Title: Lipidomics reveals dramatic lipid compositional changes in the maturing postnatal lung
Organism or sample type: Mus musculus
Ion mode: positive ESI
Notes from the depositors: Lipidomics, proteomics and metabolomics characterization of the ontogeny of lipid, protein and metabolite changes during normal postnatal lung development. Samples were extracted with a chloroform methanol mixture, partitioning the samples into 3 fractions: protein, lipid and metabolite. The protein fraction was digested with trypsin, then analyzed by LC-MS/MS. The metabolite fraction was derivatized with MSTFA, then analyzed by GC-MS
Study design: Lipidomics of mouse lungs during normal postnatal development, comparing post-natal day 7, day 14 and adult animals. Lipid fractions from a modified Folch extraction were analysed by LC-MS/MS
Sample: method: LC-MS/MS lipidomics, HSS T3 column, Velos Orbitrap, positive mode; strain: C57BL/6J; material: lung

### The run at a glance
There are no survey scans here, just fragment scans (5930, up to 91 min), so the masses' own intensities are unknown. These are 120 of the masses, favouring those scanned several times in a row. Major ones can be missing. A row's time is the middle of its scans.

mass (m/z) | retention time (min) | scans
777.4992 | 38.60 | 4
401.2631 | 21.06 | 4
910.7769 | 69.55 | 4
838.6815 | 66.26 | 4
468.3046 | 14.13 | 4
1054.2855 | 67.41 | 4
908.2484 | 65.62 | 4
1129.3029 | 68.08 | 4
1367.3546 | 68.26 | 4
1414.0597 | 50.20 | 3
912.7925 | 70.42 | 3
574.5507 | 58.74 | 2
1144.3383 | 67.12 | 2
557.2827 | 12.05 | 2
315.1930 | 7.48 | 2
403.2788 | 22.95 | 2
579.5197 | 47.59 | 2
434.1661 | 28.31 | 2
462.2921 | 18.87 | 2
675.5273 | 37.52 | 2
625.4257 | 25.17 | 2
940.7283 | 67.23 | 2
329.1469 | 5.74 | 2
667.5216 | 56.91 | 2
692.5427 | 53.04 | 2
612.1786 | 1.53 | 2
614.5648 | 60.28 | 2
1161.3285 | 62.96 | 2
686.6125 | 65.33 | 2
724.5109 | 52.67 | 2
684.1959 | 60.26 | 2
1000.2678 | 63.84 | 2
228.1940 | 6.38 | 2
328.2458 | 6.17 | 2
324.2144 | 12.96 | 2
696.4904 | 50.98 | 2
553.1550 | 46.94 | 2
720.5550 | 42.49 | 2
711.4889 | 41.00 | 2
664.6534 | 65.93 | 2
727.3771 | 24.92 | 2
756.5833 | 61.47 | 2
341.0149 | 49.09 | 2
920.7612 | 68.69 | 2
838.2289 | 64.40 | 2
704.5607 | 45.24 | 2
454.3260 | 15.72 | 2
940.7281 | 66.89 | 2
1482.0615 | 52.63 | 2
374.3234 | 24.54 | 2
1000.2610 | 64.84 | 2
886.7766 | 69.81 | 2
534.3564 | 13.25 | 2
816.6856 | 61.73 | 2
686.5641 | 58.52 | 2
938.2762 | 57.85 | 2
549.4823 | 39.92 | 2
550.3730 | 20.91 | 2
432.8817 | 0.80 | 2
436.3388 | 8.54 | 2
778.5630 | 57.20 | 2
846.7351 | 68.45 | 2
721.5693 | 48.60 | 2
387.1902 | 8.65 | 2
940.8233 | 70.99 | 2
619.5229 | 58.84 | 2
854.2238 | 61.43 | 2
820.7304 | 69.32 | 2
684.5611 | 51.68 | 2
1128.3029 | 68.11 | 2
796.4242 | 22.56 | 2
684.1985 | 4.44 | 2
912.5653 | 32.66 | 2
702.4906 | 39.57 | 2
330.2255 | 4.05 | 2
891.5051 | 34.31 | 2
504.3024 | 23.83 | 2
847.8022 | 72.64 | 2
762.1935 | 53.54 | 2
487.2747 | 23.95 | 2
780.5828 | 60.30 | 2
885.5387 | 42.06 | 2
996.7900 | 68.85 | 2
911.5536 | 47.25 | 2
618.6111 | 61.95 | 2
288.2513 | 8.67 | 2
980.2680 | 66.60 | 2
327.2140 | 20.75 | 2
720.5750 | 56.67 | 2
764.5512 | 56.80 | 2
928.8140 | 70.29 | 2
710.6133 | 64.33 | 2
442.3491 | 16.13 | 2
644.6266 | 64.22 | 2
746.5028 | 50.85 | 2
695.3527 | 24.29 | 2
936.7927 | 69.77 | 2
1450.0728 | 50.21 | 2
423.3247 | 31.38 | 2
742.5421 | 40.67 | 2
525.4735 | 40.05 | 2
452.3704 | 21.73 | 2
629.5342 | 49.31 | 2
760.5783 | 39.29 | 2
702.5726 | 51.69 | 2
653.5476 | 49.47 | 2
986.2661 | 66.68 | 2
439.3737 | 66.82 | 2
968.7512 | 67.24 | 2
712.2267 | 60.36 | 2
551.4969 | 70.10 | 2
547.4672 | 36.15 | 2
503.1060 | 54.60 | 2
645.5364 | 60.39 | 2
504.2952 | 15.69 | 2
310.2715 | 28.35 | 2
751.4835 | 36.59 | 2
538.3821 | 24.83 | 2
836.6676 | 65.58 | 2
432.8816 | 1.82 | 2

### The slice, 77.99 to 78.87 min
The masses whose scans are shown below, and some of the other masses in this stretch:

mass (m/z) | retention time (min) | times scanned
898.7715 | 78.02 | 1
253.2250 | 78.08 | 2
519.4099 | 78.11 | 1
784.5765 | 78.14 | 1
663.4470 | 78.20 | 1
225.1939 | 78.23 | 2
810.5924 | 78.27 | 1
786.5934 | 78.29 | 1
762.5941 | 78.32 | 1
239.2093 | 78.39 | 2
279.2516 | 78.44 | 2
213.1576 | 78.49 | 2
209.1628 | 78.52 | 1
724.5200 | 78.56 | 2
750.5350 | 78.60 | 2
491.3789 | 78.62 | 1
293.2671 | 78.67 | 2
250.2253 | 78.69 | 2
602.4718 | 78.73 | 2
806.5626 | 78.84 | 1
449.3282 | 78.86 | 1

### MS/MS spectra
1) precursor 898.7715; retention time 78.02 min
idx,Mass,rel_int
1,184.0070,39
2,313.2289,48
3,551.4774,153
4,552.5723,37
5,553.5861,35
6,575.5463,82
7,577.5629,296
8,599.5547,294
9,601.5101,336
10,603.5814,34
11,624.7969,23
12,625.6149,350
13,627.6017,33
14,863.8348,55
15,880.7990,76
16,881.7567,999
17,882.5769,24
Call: Tentative composition C55H105NNaO6+. Another ion of the same compound would help confirm this.

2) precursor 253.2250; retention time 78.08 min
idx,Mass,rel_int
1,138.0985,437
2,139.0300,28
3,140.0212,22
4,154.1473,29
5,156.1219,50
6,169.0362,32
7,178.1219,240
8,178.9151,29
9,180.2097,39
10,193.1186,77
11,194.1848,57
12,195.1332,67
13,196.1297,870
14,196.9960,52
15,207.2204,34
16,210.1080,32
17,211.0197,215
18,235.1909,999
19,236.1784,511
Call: The ion is C15H29N2O+. A better scan would help confirm this. Some main peaks are unassigned, so the spectrum may be mixed.

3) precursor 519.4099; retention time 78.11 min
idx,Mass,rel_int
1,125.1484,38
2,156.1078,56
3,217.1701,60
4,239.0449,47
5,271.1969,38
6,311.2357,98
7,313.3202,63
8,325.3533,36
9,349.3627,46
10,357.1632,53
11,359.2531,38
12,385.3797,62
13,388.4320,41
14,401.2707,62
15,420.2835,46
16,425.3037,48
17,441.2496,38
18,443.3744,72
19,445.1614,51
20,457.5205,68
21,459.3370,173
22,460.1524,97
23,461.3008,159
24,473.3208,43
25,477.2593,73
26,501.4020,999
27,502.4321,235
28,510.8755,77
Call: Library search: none. Candidate ion formulas, none certain: C31H55N2O4+ 0.86. The first would be C31H54N2O4 as [M+H]+. Assuming C31H55N2O4+: assigned product ions: 501.4020 C31H53N2O3+, 385.3797 C28H49+, 313.3202 C19H41N2O+. Neutral losses: H2O to 501.4020.

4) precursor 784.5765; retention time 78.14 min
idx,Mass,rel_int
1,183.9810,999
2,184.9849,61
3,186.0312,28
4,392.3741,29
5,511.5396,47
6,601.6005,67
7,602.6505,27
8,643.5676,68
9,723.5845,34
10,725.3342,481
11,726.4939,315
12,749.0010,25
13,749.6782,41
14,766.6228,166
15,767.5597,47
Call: Tentative composition C42H84NNaO8P+. Another ion of the same compound would help confirm this.

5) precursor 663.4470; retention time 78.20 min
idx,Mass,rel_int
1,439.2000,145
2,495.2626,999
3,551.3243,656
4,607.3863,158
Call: Likely Tris(2,4-di-tert-butylphenyl)phosphate, CC(C)(C)c1ccc(OP(=O)(Oc2ccc(C(C)(C)C)cc2C(C)(C)C)Oc2ccc(C(C)(C)C)cc2C(C)(C)C)c(C(C)(C)C)c1 or a close isomer (C42H63O4P, [M+H]+).
Possible structures for C42H63O4P [M+H]+ (probability):
- Tris(2,4-di-tert-butylphenyl)phosphate, CC(C)(C)c1ccc(OP(=O)(Oc2ccc(C(C)(C)C)cc2C(C)(C)C)Oc2ccc(C(C)(C)C)cc2C(C)(C)C)c(C(C)(C)C)c1 (0.40)
- tris(3,5-ditert-butylphenyl) phosphate, CC(C)(C)c1cc(OP(=O)(Oc2cc(C(C)(C)C)cc(C(C)(C)C)c2)Oc2cc(C(C)(C)C)cc(C(C)(C)C)c2)cc(C(C)(C)C)c1 (0.04)
- other (0.56)
Assigned peaks:
- 607.3863 = C38H56O4P+ loss of C4H8
- 551.3243 = C34H48O4P+ loss of C8H16
- 495.2626 = C30H40O4P+ loss of C12H24
- 439.2000 = C26H32O4P+

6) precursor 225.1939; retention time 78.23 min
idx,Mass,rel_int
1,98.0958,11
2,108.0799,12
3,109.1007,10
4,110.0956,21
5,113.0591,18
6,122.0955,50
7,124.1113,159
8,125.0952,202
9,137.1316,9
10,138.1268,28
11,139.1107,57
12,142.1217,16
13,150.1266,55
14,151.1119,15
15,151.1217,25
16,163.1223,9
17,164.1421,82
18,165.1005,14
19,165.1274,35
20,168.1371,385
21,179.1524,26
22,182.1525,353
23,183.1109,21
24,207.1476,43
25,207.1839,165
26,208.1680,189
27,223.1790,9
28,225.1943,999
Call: Likely formula C13H24N2O ([M+H]+, ion C13H25N2O+).
Assigned peaks:
- 225.1943 = C13H25N2O+ (precursor)
- 208.1680 = C13H22NO+ loss of NH3
- 207.1839 = C13H23N2+ loss of H2O
- 182.1525 = C11H20NO+ loss of C2H5N
- 179.1524 = C11H19N2+ loss of C2H6O
- 168.1371 = C10H18NO+ loss of C3H7N
- 164.1421 = C11H18N+ loss of C2H7NO
- 151.1217 = C9H15N2+ loss of C4H10O
- 150.1266 = C10H16N+ loss of C3H9NO
- 142.1217 = C8H16NO+ loss of C5H9N
- 139.1107 = C9H15O+ loss of C4H10N2
- 138.1268 = C9H16N+ loss of C4H9NO
- 125.0952 = C8H13O+ loss of C5H12N2
- 124.1113 = C8H14N+ loss of C5H11NO
- 122.0955 = C8H12N+ loss of C5H13NO
- 110.0956 = C7H12N+ loss of C6H13NO

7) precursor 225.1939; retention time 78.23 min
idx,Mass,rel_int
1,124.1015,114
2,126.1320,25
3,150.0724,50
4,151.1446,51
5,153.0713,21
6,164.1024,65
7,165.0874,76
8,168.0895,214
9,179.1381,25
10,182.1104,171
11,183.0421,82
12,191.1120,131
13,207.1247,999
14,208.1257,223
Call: The ion is C13H25N2O+. A better scan would help confirm this. Some main peaks are unassigned, so the spectrum may be mixed.

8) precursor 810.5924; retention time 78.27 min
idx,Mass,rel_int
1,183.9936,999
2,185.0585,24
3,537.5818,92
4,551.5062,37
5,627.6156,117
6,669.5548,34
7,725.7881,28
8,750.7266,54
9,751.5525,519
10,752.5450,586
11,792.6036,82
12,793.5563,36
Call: Tentative composition C46H85NO8P+. A better scan would help confirm this.

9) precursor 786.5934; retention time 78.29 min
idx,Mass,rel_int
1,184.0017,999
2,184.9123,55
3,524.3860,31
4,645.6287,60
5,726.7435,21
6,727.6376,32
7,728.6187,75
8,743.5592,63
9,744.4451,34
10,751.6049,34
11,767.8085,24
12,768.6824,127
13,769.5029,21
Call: Tentative composition C44H85NO8P+. Likely class: Glycerophospholipids.

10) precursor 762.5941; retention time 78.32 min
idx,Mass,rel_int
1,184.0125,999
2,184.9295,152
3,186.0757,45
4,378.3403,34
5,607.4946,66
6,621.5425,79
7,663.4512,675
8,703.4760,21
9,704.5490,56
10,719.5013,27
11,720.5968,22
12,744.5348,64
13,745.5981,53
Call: Tentative composition C42H85NO8P+. Likely class: Glycerophospholipids.
Assigned peaks:
- 621.5425 = C39H73O5+
- 186.0757 = C8H12NO4+

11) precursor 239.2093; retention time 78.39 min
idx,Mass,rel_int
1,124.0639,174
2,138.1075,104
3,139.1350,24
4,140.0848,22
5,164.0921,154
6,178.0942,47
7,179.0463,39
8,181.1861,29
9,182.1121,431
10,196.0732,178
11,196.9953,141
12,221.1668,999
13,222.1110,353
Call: The ion is C14H27N2O+. A better scan would help confirm this. Some main peaks are unassigned, so the spectrum may be mixed.

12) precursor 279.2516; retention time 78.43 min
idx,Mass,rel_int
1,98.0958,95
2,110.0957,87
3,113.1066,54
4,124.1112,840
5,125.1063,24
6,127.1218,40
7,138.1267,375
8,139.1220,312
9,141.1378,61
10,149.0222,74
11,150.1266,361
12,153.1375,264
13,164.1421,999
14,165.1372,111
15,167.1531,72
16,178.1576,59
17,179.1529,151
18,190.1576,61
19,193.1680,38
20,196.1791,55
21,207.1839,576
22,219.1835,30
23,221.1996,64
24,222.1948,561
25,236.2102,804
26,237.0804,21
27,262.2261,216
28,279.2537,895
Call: Likely formula C16H30N4 ([M+H]+, ion C16H31N4+).
Assigned peaks:
- 279.2537 = C16H31N4+ (precursor)
- 262.2261 = C16H28N3+ loss of NH3
- 236.2102 = C14H26N3+ loss of C2H5N
- 222.1948 = C13H24N3+ loss of C3H7N
- 221.1996 = C14H25N2+ loss of C2H6N2
- 207.1839 = C13H23N2+ loss of C3H8N2
- 196.1791 = C11H22N3+ loss of C5H9N
- 190.1576 = C13H20N+ loss of C3H11N3
- 179.1529 = C11H19N2+ loss of C5H12N2
- 178.1576 = C12H20N+ loss of C4H11N3
- 167.1531 = C10H19N2+ loss of C6H12N2
- 165.1372 = C10H17N2+ loss of C6H14N2
- 164.1421 = C11H18N+ loss of C5H13N3
- 153.1375 = C9H17N2+ loss of C7H14N2
- 150.1266 = C10H16N+ loss of C6H15N3
- 141.1378 = C8H17N2+ loss of C8H14N2
- 139.1220 = C8H15N2+ loss of C8H16N2
- 138.1267 = C9H16N+ loss of C7H15N3
- 127.1218 = C7H15N2+ loss of C9H16N2
- 124.1112 = C8H14N+ loss of C8H17N3
- 113.1066 = C6H13N2+ loss of C10H18N2
- 110.0957 = C7H12N+ loss of C9H19N3
- 98.0958 = C6H12N+ loss of C10H19N3

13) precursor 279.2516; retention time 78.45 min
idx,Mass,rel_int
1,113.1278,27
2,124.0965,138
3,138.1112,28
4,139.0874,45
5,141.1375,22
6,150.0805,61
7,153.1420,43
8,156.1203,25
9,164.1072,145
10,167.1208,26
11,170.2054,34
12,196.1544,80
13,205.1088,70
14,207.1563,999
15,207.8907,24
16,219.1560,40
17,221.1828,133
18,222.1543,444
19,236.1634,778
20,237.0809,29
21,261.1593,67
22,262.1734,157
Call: Tentative composition C16H31N4+. A better scan would help confirm this. Some main peaks are unassigned, so the spectrum may be mixed.

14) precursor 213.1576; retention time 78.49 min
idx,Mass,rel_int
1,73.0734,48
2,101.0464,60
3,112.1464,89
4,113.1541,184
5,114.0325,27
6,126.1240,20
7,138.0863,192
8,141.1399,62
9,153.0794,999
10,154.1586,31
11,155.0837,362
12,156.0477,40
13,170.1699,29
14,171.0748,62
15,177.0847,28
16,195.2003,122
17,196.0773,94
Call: The ion is C11H21N2O2+. A better scan would help confirm this.

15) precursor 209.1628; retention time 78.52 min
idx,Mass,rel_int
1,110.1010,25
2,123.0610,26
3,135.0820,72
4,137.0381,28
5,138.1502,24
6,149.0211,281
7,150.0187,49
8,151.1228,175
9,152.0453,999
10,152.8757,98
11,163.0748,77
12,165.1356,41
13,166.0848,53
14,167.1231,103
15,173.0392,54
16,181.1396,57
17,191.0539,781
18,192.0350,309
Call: The ion is C12H21N2O+. A better scan would help confirm this. Some main peaks are unassigned, so the spectrum may be mixed.

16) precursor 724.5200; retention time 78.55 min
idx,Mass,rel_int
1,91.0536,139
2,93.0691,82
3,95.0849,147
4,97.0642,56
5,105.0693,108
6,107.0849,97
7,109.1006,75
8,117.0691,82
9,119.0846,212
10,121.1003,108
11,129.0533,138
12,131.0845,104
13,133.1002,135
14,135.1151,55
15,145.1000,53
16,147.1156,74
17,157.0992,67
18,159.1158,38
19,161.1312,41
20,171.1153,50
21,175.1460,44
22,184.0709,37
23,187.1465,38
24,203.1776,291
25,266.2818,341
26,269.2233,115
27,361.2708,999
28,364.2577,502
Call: The ion is C41H75NO7P+. Likely class: Glycerophospholipids.
Assigned peaks:
- 364.2577 = C18H39NO4P+
- 361.2708 = C23H37O3+
- 269.2233 = C20H29+
- 266.2818 = C18H36N+
- 203.1776 = C15H23+
- 175.1460 = C13H19+
- 171.1153 = C13H15+
- 161.1312 = C12H17+
- 157.0992 = C12H13+
- 147.1156 = C11H15+
- 145.1000 = C11H13+
- 135.1151 = C10H15+
- 133.1002 = C10H13+
- 131.0845 = C10H11+
- 129.0533 = C6H9O3+
- 121.1003 = C9H13+
- 119.0846 = C9H11+
- 117.0691 = C9H9+
- 109.1006 = C8H13+
- 107.0849 = C8H11+
- 105.0693 = C8H9+
- 97.0642 = C6H9O+
- 95.0849 = C7H11+
- 93.0691 = C7H9+
- 91.0536 = C7H7+

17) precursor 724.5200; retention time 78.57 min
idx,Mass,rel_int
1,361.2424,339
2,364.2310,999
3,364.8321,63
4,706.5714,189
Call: The ion is C41H75NO7P+. A better scan would help confirm this.

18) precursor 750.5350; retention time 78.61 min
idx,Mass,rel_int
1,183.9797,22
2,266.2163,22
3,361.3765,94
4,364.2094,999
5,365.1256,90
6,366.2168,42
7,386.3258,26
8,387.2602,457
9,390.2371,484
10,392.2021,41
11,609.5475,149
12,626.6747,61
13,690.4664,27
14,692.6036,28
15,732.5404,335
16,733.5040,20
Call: Tentative composition C43H77NO7P+. A better scan would help confirm this.

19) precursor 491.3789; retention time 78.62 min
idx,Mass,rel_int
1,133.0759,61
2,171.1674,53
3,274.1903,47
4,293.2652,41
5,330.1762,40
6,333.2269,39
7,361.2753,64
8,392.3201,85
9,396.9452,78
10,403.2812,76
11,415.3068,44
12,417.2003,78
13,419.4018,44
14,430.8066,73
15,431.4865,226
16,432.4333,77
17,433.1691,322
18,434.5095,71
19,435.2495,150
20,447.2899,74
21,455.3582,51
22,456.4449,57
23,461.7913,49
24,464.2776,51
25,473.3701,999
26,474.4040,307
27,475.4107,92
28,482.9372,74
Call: Tentative composition C29H51N2O4+.

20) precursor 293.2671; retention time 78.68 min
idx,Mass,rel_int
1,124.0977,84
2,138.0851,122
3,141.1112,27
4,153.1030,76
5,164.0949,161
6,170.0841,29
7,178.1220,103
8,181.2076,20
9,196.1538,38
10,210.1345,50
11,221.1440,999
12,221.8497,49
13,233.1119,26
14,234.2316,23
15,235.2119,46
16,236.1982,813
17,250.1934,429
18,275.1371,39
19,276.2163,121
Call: The ion is C17H33N4+. A better scan would help confirm this. Some main peaks are unassigned, so the spectrum may be mixed.

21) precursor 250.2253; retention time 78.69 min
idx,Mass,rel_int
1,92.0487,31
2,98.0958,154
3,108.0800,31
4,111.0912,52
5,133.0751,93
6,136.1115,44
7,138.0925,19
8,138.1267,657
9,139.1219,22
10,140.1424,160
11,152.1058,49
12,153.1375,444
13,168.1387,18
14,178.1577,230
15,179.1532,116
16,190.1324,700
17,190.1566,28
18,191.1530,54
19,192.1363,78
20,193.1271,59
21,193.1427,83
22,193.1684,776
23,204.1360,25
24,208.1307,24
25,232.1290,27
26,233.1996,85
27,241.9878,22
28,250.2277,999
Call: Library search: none. No confident formula. Neutral losses: NH3 to 233.1996. Low-mass fragments fit 153.1375 C9H17N2+, 140.1424 C9H18N+, 138.1267 C9H16N+, 136.1115 C9H14N+, 98.0958 C6H12N+.

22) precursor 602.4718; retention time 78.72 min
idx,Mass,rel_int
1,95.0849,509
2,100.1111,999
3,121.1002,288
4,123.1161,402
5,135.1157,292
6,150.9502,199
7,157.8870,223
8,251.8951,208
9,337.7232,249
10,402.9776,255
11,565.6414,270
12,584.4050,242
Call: Tentative composition C37H64NO5+.
Possible structures for C37H63NO5 [M+H]+ (probability):
- COC1CC23COCC(C)(C1OCC(C)(N)C(C)C)C2CCC1C3=CCC2(C)C(C(=O)O)C(C)(C(C)C(C)C)CCC12C (0.13)
- other (0.87)
Assigned peaks:
- 135.1157 = C10H15+
- 123.1161 = C9H15+
- 121.1002 = C9H13+
- 100.1111 = C6H14N+
- 95.0849 = C7H11+

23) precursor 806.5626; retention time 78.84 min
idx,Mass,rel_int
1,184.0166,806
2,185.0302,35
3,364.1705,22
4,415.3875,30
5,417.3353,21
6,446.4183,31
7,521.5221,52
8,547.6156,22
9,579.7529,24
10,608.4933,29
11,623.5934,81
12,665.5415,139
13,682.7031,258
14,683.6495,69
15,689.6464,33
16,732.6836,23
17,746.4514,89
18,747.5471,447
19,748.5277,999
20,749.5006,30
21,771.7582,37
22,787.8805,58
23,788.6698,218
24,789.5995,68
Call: Tentative composition C46H81NO8P+.

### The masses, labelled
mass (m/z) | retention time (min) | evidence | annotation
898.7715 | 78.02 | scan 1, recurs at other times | tentatively C55H105NNaO6+ (perhaps background, or a peak's tail)
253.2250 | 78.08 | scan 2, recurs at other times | probably C15H29N2O+ (the spectrum may be mixed) (perhaps background, or a peak's tail)
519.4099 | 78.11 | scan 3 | no label
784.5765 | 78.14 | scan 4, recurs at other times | tentatively C42H84NNaO8P+ (perhaps background, or a peak's tail)
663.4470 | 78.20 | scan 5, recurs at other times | likely Tris(2,4-di-tert-butylphenyl)phosphate or an isomer, C42H63O4P [M+H]+, usually a lab contaminant (perhaps background, or a peak's tail)
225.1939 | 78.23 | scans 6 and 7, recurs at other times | probably C13H24N2O [M+H]+ (perhaps background, or a peak's tail)
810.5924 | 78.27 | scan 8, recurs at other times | tentatively C46H85NO8P+ (perhaps background, or a peak's tail)
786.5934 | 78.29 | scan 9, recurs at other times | tentatively C44H85NO8P+ (perhaps background, or a peak's tail)
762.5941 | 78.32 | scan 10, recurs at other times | tentatively C42H85NO8P+ (perhaps background, or a peak's tail)
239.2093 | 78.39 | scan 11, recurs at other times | probably C14H27N2O+ (the spectrum may be mixed) (perhaps background, or a peak's tail)
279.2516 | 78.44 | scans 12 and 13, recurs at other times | probably C16H30N4 [M+H]+ (perhaps background, or a peak's tail)
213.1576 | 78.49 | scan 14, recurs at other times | probably C11H21N2O2+ (perhaps background, or a peak's tail)
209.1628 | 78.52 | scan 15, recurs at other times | probably C12H21N2O+ (the spectrum may be mixed) (perhaps background, or a peak's tail)
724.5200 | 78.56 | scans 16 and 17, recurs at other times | C41H75NO7P+ (perhaps background, or a peak's tail)
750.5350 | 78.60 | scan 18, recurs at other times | tentatively C43H77NO7P+ (perhaps background, or a peak's tail)
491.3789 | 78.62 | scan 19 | tentatively C29H51N2O4+
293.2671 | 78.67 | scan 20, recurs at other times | probably C17H33N4+ (the spectrum may be mixed) (perhaps background, or a peak's tail)
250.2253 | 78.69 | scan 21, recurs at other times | no label (perhaps background, or a peak's tail)
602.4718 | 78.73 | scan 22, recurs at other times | tentatively C37H64NO5+ (perhaps background, or a peak's tail)
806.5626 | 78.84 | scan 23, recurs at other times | tentatively C46H81NO8P+ (perhaps background, or a peak's tail)
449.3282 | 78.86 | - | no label